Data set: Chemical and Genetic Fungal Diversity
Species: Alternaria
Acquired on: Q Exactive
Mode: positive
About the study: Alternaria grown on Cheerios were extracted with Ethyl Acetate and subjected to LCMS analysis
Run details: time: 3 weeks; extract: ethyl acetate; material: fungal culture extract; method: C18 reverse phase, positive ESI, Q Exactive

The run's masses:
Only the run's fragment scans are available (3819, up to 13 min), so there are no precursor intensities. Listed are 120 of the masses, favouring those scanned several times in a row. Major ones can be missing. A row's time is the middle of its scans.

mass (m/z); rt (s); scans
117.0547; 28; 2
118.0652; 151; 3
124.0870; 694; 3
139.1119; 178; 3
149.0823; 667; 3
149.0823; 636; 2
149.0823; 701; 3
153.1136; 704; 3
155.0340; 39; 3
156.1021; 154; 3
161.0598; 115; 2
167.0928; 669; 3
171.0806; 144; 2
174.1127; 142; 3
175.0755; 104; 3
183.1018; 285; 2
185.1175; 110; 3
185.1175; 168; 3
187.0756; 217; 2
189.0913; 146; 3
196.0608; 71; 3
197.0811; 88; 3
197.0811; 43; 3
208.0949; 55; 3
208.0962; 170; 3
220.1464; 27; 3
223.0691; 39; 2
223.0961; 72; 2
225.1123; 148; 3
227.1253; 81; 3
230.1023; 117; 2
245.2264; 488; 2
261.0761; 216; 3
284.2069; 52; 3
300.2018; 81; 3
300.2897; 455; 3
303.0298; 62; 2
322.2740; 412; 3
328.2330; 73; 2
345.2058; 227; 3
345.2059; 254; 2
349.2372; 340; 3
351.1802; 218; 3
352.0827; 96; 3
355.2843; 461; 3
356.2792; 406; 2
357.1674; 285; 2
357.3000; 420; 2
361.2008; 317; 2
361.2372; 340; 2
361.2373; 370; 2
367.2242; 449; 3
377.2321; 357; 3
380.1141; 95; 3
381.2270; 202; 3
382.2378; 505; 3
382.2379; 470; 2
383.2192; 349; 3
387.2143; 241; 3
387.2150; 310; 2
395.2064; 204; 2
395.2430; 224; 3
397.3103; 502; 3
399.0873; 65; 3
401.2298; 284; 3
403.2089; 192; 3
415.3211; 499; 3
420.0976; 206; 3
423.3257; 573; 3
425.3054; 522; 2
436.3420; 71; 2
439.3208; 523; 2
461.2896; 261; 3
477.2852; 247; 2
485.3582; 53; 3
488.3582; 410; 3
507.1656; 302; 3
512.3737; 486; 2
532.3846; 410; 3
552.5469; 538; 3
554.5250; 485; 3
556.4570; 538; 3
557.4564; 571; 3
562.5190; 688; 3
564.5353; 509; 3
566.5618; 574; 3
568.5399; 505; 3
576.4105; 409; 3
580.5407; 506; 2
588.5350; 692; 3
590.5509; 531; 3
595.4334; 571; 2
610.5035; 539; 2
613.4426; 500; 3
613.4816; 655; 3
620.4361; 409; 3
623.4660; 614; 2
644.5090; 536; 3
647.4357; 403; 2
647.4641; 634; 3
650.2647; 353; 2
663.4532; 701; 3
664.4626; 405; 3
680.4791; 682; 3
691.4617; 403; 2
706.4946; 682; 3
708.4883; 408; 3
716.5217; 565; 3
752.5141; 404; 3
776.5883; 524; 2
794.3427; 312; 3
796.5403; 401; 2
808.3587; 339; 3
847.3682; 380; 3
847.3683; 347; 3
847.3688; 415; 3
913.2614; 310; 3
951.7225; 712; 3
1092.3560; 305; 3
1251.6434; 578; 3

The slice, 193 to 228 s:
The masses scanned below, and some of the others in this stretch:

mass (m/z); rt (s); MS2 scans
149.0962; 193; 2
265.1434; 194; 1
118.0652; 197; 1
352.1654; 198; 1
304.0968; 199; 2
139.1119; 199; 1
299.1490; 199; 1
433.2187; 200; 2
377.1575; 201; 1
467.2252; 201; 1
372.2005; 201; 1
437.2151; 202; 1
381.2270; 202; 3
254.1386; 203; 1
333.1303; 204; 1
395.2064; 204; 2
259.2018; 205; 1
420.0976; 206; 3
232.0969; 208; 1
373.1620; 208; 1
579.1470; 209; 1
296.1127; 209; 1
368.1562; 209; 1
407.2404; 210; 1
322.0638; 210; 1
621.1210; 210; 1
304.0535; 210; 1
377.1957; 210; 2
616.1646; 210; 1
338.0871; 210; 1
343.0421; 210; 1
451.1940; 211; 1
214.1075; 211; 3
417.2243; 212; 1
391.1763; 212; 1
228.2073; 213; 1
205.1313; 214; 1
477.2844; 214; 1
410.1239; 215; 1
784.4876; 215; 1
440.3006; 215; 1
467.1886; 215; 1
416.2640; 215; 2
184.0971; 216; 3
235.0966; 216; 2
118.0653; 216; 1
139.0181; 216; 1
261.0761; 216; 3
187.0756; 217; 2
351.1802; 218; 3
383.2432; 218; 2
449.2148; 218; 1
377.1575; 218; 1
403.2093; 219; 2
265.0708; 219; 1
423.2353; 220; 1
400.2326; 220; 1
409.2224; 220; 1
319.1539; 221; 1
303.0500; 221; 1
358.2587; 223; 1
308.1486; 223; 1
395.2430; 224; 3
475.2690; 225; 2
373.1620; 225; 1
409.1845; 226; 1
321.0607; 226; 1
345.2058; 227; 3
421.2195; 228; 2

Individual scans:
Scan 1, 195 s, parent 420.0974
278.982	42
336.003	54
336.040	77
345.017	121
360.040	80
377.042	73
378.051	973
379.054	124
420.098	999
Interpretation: Probably not a sample metabolite as such: iron adduct ion, FeC18H24N2O6+.

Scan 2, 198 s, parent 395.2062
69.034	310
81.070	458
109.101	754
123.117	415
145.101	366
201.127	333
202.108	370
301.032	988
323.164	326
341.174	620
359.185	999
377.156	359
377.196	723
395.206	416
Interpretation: C21H31O7+; most likely C21H30O7 as [M+H]+. No structure assigned.
Peak assignments: m/z 395.206 C21H31O7+ precursor; m/z 377.196 C21H29O6+; m/z 359.185 C21H27O5+; m/z 341.174 C21H25O4+; m/z 323.164 C21H23O3+; m/z 201.127 C14H17O+; m/z 145.101 C11H13+; m/z 123.117 C9H15+; m/z 109.101 C8H13+; m/z 81.070 C6H9+; m/z 69.034 C4H5O+

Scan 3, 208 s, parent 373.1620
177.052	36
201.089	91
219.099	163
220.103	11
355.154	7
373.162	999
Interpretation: C19H26NaO6+; most likely C19H26O6 as [M+Na]+. No structure assigned.
Chance of each structure for C19H26O6 [M+Na]+: CC1=CC(O)C2C(=O)OC(C)CC=CC(=O)C(O)C(O)CC=CC2C1, p=0.13; CC(O)(C=CC1CC=CC(=O)O1)C(O)CC(O)C=CC=CC=CCO, p=0.03; something else, p=0.84
Peak assignments: m/z 373.162 C19H26NaO6+ precursor; m/z 219.099 C11H16NaO3+; m/z 201.089 C11H14NaO2+; m/z 177.052 C8H10NaO3+

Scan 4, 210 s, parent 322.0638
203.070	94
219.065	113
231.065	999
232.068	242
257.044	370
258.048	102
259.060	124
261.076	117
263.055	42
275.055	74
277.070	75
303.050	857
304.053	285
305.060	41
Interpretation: Probably not a sample metabolite as such: calcium adduct ion, CaC10H20NO6S+.

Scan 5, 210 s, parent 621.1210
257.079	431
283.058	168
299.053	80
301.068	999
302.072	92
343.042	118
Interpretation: Tentative composition C29H26NaO14+. Another ion of the same compound would help confirm this.
Peak assignments: m/z 343.042 C15H12NaO8+; m/z 301.068 C14H14NaO6+; m/z 299.053 C14H12NaO6+; m/z 283.058 C14H12NaO5+; m/z 257.079 C13H14NaO4+

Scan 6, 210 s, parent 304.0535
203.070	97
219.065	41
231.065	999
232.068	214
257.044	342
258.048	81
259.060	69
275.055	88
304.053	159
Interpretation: Tentative composition C15H11O7+. The selected precursor is its M+1 isotope peak.

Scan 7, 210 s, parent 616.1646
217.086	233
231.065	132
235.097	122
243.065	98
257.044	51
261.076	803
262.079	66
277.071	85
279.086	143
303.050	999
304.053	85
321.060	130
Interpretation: Tentative composition C29H30NO14+. A better scan would help confirm this.
Peak assignments: m/z 321.060 C15H13O8+; m/z 303.050 C15H11O7+; m/z 279.086 C14H15O6+; m/z 277.071 C14H13O6+; m/z 261.076 C14H13O5+; m/z 257.044 C14H9O5+; m/z 243.065 C14H11O4+; m/z 235.097 C13H15O4+; m/z 231.065 C13H11O4+; m/z 217.086 C13H13O3+

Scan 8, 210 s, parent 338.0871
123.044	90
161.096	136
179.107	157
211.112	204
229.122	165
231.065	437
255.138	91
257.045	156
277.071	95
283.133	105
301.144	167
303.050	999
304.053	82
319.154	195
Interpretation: Tentatively alternarian acid, COc1cc(O)c(C(=O)O)c(-c2c(C)cc(C(=O)O)oc2=O)c1 or a related isomer (C15H12O8, [M+NH4]+).
Chance of each structure for C15H12O8 [M+NH4]+: alternarian acid, COc1cc(O)c(C(=O)O)c(-c2c(C)cc(C(=O)O)oc2=O)c1, p=0.38; COc1cc(O)cc(-c2c(C)cc(C(=O)O)oc2=O)c1C(=O)O, p=0.06; COc1cc(O)c2c(=O)oc(C(=O)O)c(C(C)=CC(=O)O)c2c1, p=0.05; COc1cc(O)c(C(=O)O)c(-c2c(C)cc(=O)oc2C(=O)O)c1, p=0.03; something else, p=0.48
Peak assignments: m/z 303.050 C15H11O7+; m/z 277.071 C14H13O6+; m/z 257.045 C14H9O5+; m/z 231.065 C13H11O4+; m/z 161.096 C11H13O+; m/z 123.044 C7H7O2+

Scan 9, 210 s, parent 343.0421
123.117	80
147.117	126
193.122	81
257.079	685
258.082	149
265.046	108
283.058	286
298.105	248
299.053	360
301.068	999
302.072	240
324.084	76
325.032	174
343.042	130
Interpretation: Appears at about the same time as scan 8, and the two masses fit one molecule, C15H12O8, as [M+NH4]+ there and [M+Na]+ here. The ion is then C15H12NaO8+.

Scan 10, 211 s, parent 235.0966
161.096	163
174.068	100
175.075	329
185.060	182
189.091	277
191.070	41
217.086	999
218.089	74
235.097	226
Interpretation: Ion formula C13H15O4+; adduct and structure open.
Peak assignments: m/z 235.097 C13H15O4+ precursor; m/z 217.086 C13H13O3+; m/z 191.070 C11H11O3+; m/z 189.091 C12H13O2+; m/z 185.060 C12H9O2+; m/z 175.075 C11H11O2+; m/z 174.068 C11H10O2+•; m/z 161.096 C11H13O+

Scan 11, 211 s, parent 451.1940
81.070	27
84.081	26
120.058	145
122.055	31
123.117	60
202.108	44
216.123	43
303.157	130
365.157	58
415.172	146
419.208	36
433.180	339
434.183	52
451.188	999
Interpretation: Mass differences fit 2 H2O to 415.172. Small ions: 123.117 C9H15+, 84.081 C5H10N+, 81.070 C6H9+.

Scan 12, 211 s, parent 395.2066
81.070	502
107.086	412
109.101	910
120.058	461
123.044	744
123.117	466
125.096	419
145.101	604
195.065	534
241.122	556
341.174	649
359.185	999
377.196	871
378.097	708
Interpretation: C21H31O7+; most likely C21H30O7 as [M+H]+. No structure assigned.
Peak assignments: m/z 377.196 C21H29O6+; m/z 359.185 C21H27O5+; m/z 341.174 C21H25O4+; m/z 195.065 C10H11O4+; m/z 145.101 C11H13+; m/z 125.096 C8H13O+; m/z 123.117 C9H15+; m/z 123.044 C7H7O2+; m/z 120.058 C8H8O+•; m/z 109.101 C8H13+; m/z 107.086 C8H11+; m/z 81.070 C6H9+

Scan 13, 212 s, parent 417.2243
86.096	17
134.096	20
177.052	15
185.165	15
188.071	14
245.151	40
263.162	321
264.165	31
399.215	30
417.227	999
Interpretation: C22H34NaO6+; most likely C22H34O6 as [M+Na]+. No structure assigned. Likely class: Prenol lipids. A better scan would help confirm this.
Chance of each structure for C22H34O6 [M+Na]+: Guignardone W, COC1CC(O)C2=C(CC3C(C(C)=CCC(O)C(C)(C)O)CCC3(C)O2)C1=O, p=0.14; something else, p=0.86
Peak assignments: m/z 417.227 C22H34NaO6+ precursor; m/z 399.215 C22H32NaO5+; m/z 263.162 C14H24NaO3+; m/z 245.151 C14H22NaO2+; m/z 177.052 C8H10NaO3+

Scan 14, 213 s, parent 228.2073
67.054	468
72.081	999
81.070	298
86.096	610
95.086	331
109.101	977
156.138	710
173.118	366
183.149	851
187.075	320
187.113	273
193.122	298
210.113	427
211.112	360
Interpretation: Ion formula C12H26N3O+; adduct and structure open. A better scan would help confirm this.
Peak assignments: m/z 183.149 C10H19N2O+; m/z 156.138 C9H18NO+; m/z 109.101 C8H13+; m/z 95.086 C7H11+; m/z 86.096 C5H12N+; m/z 81.070 C6H9+; m/z 72.081 C4H10N+; m/z 67.054 C5H7+

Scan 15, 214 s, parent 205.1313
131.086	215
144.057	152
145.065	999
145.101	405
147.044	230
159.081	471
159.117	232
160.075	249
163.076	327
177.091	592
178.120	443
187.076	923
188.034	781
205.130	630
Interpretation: Tentative composition C10H18N2NaO+. A better scan would help confirm this. Much of the strong signal is not assigned to this ion.

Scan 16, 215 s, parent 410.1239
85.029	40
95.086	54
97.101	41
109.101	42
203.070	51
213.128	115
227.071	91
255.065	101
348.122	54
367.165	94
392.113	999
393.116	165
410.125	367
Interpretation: Tentative composition C22H20NO7+.
Peak assignments: m/z 410.125 C22H20NO7+ precursor; m/z 392.113 C22H18NO6+; m/z 348.122 C21H18NO4+; m/z 255.065 C15H11O4+; m/z 227.071 C14H11O3+; m/z 203.070 C12H11O3+; m/z 109.101 C8H13+; m/z 95.086 C7H11+; m/z 85.029 C4H5O2+

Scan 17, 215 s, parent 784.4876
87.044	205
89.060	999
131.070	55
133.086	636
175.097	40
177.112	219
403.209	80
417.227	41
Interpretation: Likely HO-PEG17-OH, OCCOCCOCCOCCOCCOCCOCCOCCOCCOCCOCCOCCOCCOCCOCCOCCOCCO (C34H70O18, [M+NH4]+). Likely class: Organooxygen compounds.
Chance of each structure for C34H70O18 [M+NH4]+: HO-PEG17-OH, OCCOCCOCCOCCOCCOCCOCCOCCOCCOCCOCCOCCOCCOCCOCCOCCOCCO, p=0.86; something else, p=0.14
Peak assignments: m/z 417.227 C24H33O6+; m/z 177.112 C8H17O4+ (*CCOCCOCCOCCO); m/z 175.097 C8H15O4+; m/z 133.086 C6H13O3+ (*CCOCCOCCO); m/z 131.070 C6H11O3+; m/z 89.060 C4H9O2+ (*CCOCCO); m/z 87.044 C4H7O2+

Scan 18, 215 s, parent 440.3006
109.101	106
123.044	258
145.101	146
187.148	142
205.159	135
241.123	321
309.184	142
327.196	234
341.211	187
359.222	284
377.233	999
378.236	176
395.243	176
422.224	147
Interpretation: C24H42NO6+; most likely C24H38O6 as [M+NH4]+. No structure assigned.
Peak assignments: m/z 395.243 C22H35O6+; m/z 377.233 C22H33O5+; m/z 359.222 C22H31O4+; m/z 341.211 C22H29O3+; m/z 327.196 C21H27O3+; m/z 309.184 C21H25O2+; m/z 241.123 C16H17O2+; m/z 205.159 C14H21O+; m/z 187.148 C14H19+; m/z 145.101 C11H13+; m/z 123.044 C7H7O2+; m/z 109.101 C8H13+

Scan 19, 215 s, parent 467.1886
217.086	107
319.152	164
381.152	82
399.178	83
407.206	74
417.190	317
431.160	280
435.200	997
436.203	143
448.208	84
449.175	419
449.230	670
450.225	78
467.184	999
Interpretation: Tentative composition C21H32NaO10+.

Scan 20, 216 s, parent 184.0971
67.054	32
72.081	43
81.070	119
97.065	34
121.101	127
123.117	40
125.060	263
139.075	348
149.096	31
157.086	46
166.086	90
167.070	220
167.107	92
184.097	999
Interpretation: Ion formula C9H14NO3+; adduct and structure open.
Peak assignments: m/z 184.097 C9H14NO3+ precursor; m/z 167.070 C9H11O3+; m/z 166.086 C9H12NO2+; m/z 157.086 C8H13O3+; m/z 139.075 C8H11O2+; m/z 125.060 C7H9O2+; m/z 97.065 C6H9O+; m/z 81.070 C6H9+; m/z 72.081 C4H10N+; m/z 67.054 C5H7+

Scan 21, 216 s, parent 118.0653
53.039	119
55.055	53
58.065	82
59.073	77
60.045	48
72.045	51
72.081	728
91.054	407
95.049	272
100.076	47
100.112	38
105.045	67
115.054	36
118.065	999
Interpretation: Tentative composition C8H8N+.

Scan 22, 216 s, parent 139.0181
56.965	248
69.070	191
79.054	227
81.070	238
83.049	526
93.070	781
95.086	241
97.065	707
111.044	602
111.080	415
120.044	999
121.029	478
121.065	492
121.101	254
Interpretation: Unassigned.

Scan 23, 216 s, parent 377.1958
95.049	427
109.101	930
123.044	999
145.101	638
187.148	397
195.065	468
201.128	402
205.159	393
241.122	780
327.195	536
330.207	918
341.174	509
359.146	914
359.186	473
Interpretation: C21H29O6+; most likely C21H28O6 as [M+H]+. No structure assigned.
Peak assignments: m/z 359.186 C21H27O5+; m/z 341.174 C21H25O4+; m/z 241.122 C16H17O2+; m/z 205.159 C14H21O+; m/z 201.128 C14H17O+; m/z 195.065 C10H11O4+; m/z 187.148 C14H19+; m/z 145.101 C11H13+; m/z 123.044 C7H7O2+; m/z 109.101 C8H13+; m/z 95.049 C6H7O+

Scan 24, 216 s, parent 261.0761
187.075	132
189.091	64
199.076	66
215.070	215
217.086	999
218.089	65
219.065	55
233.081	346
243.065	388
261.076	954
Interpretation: Ion formula C14H13O5+; adduct and structure open.
Peak assignments: m/z 261.076 C14H13O5+ precursor; m/z 243.065 C14H11O4+; m/z 233.081 C13H13O4+; m/z 219.065 C12H11O4+; m/z 217.086 C13H13O3+; m/z 215.070 C13H11O3+; m/z 199.076 C13H11O2+; m/z 189.091 C12H13O2+; m/z 187.075 C12H11O2+

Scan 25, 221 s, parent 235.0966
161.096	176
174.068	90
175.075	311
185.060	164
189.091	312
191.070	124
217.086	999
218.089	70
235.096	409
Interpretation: C13H15O4+; most likely C13H14O4 as [M+H]+. No structure assigned.
Peak assignments: m/z 235.096 C13H15O4+ precursor; m/z 217.086 C13H13O3+; m/z 191.070 C11H11O3+; m/z 189.091 C12H13O2+; m/z 185.060 C12H9O2+; m/z 175.075 C11H11O2+; m/z 161.096 C11H13O+

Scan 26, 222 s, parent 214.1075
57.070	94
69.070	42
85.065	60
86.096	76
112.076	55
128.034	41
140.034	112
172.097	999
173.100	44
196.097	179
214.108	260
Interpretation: Ion formula C10H16NO4+; adduct and structure open.
Peak assignments: m/z 214.108 C10H16NO4+ precursor; m/z 196.097 C10H14NO3+; m/z 172.097 C8H14NO3+; m/z 140.034 C6H6NO3+; m/z 128.034 C5H6NO3+; m/z 112.076 C6H10NO+; m/z 86.096 C5H12N+; m/z 85.065 C5H9O+; m/z 69.070 C5H9+; m/z 57.070 C4H9+

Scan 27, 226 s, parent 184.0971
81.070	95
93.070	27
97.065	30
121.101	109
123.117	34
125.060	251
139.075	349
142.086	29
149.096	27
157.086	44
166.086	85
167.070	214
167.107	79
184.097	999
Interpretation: C9H14NO3+; most likely C9H13NO3 as [M+H]+. No structure assigned.
Chance of each structure for C9H13NO3 [M+H]+: 3-Aipta, CC(=O)C1=C(O)C(C(C)C)NC1=O, p=0.15; something else, p=0.85
Peak assignments: m/z 184.097 C9H14NO3+ precursor; m/z 167.070 C9H11O3+; m/z 166.086 C9H12NO2+; m/z 157.086 C8H13O3+; m/z 142.086 C7H12NO2+; m/z 139.075 C8H11O2+; m/z 125.060 C7H9O2+; m/z 97.065 C6H9O+; m/z 93.070 C7H9+; m/z 81.070 C6H9+

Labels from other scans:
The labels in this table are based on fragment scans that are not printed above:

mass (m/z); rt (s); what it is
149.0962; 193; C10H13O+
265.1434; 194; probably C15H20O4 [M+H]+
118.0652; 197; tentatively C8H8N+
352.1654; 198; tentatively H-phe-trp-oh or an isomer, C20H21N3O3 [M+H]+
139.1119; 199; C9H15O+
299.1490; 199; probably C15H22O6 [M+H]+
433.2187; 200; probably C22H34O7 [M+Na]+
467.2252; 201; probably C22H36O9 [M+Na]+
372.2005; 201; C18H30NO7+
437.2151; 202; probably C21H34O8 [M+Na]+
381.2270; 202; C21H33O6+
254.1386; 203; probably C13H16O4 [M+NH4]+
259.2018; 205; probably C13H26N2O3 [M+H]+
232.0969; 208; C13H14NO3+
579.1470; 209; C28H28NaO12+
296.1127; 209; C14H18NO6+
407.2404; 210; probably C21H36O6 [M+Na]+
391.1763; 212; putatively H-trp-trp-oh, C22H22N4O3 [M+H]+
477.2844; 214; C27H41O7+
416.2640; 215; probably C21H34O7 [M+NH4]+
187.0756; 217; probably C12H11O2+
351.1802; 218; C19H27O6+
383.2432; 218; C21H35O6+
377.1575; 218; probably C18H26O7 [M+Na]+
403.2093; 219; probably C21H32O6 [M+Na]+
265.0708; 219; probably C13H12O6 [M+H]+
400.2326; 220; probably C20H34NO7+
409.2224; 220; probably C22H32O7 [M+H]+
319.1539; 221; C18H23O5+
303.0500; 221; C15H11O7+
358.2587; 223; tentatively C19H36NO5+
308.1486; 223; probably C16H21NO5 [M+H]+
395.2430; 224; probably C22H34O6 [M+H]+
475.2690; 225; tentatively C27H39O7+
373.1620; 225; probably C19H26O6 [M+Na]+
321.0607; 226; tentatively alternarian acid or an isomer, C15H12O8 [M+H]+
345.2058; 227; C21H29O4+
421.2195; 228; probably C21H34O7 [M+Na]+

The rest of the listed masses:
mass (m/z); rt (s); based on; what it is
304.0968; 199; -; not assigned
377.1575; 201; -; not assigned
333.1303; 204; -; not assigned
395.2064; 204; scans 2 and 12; probably C21H30O7 [M+H]+
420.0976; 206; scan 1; probably an iron adduct ion
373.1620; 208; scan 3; probably C19H26O6 [M+Na]+
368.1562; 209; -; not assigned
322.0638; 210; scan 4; probably a calcium adduct ion
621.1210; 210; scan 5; tentatively C29H26NaO14+
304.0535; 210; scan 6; perhaps an isotope peak of C15H11O7+
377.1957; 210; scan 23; probably C21H28O6 [M+H]+
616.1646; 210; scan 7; tentatively C29H30NO14+
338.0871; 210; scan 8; tentatively alternarian acid or an isomer, C15H12O8 [M+NH4]+
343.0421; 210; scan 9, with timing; probably [M+Na]+ of the molecule that gives 338.0871 (tentatively alternarian acid or an isomer)
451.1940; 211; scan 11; not assigned
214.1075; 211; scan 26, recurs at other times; C10H16NO4+ (perhaps background, or a peak's tail)
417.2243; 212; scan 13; probably C22H34O6 [M+Na]+
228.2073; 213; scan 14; probably C12H26N3O+
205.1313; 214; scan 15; tentatively C10H18N2NaO+ (the spectrum may be mixed)
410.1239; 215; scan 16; tentatively C22H20NO7+
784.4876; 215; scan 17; likely HO-PEG17-OH, C34H70O18 [M+NH4]+, usually a lab contaminant
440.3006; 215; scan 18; probably C24H38O6 [M+NH4]+
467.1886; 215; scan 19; tentatively C21H32NaO10+
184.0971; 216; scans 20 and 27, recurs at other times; probably C9H13NO3 [M+H]+ (perhaps background, or a peak's tail)
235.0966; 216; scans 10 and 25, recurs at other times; probably C13H14O4 [M+H]+ (perhaps background, or a peak's tail)
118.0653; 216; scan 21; tentatively C8H8N+
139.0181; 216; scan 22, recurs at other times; not assigned (perhaps background, or a peak's tail)
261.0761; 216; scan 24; C14H13O5+
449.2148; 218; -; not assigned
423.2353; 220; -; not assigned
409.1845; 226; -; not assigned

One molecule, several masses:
- At 210 s, 2 masses probably come from one molecule, tentatively alternarian acid or an isomer (C15H12O8): 338.0871 [M+NH4]+ and 343.0421 [M+Na]+.